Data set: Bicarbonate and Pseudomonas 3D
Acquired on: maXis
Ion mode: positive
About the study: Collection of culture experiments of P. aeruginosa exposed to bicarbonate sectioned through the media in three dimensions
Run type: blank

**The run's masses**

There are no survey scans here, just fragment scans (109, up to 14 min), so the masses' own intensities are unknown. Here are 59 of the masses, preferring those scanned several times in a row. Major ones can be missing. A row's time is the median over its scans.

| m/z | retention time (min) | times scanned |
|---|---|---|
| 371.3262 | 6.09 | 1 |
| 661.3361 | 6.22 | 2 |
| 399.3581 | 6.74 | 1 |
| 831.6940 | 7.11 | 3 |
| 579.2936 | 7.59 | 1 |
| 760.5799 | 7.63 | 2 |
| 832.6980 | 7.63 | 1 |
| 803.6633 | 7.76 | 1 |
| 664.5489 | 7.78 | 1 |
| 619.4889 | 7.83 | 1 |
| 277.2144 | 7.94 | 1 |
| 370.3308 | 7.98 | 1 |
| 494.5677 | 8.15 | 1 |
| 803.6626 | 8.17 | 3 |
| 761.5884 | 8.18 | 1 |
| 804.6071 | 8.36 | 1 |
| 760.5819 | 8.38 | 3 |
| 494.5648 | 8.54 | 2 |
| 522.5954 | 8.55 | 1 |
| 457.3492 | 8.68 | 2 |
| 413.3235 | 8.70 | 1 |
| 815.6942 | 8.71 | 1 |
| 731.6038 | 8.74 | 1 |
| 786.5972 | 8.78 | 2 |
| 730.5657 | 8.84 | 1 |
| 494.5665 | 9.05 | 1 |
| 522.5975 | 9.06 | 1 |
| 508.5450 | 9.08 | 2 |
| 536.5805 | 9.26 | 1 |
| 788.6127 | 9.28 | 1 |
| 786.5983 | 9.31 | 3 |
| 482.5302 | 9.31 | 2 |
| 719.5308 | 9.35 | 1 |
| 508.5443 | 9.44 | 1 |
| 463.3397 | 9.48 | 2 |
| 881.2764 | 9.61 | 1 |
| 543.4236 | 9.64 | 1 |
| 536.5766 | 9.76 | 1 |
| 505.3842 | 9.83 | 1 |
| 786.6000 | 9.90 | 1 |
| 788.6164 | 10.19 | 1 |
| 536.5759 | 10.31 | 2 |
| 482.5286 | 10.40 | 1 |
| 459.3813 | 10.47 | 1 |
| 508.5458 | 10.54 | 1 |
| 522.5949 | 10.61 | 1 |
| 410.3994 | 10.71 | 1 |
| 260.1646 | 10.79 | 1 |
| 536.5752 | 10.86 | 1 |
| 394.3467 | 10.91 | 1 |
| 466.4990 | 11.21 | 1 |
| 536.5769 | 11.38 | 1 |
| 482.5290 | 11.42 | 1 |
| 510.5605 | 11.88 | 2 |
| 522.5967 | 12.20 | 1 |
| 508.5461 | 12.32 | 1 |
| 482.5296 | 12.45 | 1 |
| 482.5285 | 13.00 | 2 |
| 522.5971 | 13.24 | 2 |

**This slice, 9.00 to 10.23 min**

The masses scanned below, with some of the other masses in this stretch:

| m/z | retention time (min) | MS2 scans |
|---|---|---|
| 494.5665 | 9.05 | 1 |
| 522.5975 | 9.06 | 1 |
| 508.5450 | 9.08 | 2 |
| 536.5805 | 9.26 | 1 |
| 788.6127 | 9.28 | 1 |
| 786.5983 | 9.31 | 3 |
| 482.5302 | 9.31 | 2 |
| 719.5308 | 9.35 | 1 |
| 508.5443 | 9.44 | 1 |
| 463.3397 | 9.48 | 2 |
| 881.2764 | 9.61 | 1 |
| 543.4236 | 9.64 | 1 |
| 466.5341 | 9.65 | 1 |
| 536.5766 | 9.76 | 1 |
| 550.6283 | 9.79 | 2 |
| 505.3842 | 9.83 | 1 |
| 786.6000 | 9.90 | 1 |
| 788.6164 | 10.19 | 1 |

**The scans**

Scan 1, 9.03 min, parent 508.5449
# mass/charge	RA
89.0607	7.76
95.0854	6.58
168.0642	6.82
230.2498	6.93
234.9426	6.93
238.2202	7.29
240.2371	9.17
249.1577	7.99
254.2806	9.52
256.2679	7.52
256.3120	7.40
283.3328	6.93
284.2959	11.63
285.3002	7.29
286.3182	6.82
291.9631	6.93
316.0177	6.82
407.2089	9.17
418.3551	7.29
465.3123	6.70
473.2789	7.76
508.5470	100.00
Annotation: Ion formula probably C34H70NO+.

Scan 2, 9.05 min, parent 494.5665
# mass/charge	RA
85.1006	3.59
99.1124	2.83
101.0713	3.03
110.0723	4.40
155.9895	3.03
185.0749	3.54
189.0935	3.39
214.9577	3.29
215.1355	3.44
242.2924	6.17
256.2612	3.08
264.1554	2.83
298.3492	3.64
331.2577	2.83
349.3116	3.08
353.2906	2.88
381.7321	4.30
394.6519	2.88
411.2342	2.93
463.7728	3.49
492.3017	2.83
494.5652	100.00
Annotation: Ion formula probably C34H72N+.

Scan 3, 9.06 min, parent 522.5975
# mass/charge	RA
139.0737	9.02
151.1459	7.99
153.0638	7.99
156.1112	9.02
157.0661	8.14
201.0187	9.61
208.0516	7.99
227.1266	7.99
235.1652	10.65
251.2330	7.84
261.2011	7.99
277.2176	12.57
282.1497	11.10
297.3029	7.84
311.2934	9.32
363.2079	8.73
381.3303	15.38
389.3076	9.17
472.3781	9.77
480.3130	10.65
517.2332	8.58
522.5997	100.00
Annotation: Ion formula probably C36H76N+.

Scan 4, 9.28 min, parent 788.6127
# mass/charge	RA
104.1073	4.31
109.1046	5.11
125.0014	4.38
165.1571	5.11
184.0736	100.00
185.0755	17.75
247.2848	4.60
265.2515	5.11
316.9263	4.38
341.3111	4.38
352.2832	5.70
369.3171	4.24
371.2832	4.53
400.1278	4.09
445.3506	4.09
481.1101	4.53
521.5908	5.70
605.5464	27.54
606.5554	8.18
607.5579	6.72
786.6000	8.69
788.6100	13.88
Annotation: Fragments are those of a phosphatidylcholine. Mass fits PC 36:1, C44H86NO8P, as [M+H]+.
Assigned peaks:
788.6100 C44H87NO8P+ (precursor)
605.5464 C39H73O4+
369.3171 C26H41O+
352.2832 C21H38NO3+
265.2515 C18H33O+
184.0736 C5H15NO4P+
104.1073 C5H14NO+

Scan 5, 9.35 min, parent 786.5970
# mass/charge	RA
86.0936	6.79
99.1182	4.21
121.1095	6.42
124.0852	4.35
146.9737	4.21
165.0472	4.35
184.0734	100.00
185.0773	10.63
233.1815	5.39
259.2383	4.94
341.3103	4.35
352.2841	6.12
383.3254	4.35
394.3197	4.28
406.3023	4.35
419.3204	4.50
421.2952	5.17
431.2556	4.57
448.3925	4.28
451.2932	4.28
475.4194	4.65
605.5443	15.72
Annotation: phosphatidylcholine; PC 36:2; C44H84NO8P; [M+H]+.
Assigned peaks:
448.3925 C25H55NO3P+
421.2952 C25H41O5+
352.2841 C21H38NO3+
184.0734 C5H15NO4P+

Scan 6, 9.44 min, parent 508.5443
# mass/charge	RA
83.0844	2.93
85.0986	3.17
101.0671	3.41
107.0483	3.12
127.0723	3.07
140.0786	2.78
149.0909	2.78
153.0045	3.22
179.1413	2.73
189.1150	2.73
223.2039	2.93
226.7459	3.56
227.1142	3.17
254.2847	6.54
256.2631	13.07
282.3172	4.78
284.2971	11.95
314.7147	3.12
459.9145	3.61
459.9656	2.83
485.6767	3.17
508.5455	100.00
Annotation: Ion formula probably C34H70NO+. This scan alone may not settle the call.

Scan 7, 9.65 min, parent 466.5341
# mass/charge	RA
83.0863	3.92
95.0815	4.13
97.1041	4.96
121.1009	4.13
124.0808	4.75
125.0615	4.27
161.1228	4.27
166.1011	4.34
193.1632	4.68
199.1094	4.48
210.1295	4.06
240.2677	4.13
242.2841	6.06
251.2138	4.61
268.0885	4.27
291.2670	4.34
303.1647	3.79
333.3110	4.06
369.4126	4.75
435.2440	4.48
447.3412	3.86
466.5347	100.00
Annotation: Ion formula probably C32H68N+.

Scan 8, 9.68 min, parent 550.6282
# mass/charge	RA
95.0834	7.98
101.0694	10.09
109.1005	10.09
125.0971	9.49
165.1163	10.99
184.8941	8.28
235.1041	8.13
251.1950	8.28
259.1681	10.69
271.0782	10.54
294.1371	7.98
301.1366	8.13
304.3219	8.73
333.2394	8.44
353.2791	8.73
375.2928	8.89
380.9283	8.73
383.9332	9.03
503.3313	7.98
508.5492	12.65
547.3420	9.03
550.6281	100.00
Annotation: Ion formula probably C38H80N+.

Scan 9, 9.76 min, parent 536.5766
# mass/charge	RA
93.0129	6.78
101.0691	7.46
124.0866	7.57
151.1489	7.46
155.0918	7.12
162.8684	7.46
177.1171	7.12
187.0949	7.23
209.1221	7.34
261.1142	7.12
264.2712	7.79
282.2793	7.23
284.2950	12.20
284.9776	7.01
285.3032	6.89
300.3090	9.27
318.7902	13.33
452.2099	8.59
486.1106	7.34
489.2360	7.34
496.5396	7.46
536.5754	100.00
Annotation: Ion formula probably C36H74NO+. This scan alone may not settle the call.

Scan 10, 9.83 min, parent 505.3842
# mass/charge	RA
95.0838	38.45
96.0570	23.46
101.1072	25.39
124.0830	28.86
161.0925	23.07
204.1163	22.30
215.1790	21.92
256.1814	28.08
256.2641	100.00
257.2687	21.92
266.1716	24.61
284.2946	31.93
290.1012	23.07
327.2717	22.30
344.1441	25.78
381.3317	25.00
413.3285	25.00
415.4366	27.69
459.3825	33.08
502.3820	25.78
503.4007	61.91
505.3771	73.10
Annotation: Fragments with one fitting formula: 101.1072 C5H13N2+.

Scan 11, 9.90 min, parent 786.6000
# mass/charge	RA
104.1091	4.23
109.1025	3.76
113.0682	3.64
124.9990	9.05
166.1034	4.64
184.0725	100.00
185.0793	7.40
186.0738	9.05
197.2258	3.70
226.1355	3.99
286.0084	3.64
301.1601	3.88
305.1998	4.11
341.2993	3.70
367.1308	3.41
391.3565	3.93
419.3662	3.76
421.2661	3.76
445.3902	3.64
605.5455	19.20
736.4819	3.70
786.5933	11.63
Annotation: Lipid: PC 36:2 (C44H84NO8P, [M+H]+).
Assigned peaks:
786.5933 C44H85NO8P+ (precursor)
185.0793 C9H13O4+
184.0725 C5H15NO4P+
124.9990 C2H6O4P+

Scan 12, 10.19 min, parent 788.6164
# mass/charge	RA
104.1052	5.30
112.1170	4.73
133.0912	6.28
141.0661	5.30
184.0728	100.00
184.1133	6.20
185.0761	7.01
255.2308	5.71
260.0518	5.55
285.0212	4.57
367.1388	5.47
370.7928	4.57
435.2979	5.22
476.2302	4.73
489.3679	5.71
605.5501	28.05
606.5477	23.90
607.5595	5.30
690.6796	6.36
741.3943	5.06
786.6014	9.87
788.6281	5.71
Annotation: phosphatidylcholine; PC 36:1; C44H86NO8P; [M+H]+.
Assigned peaks:
606.5477 C38H72NO4+
605.5501 C39H73O4+
489.3679 C27H54O5P+
260.0518 C6H15NO8P+
255.2308 C16H31O2+
184.0728 C5H15NO4P+
141.0661 C4H14O3P+

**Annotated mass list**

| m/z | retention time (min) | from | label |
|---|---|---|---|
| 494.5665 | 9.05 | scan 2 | tentatively C34H72N+ |
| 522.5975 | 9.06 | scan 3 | tentatively C36H76N+ |
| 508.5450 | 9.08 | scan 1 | tentatively C34H70NO+ |
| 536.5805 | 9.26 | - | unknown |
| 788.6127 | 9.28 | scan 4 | PC 36:1, C44H86NO8P [M+H]+ |
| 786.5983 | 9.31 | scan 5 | PC 36:2, C44H84NO8P [M+H]+ |
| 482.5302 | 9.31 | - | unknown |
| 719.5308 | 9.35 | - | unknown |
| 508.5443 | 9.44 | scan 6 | tentatively C34H70NO+ |
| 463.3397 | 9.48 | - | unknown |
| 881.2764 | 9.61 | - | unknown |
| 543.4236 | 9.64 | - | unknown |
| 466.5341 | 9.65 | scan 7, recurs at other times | tentatively C32H68N+ (perhaps background, or a peak's tail) |
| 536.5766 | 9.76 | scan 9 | tentatively C36H74NO+ |
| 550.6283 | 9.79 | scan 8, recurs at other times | tentatively C38H80N+ (perhaps background, or a peak's tail) |
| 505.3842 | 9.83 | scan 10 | unknown |
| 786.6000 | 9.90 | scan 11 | PC 36:2, C44H84NO8P [M+H]+ |
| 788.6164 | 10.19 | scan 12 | PC 36:1, C44H86NO8P [M+H]+ |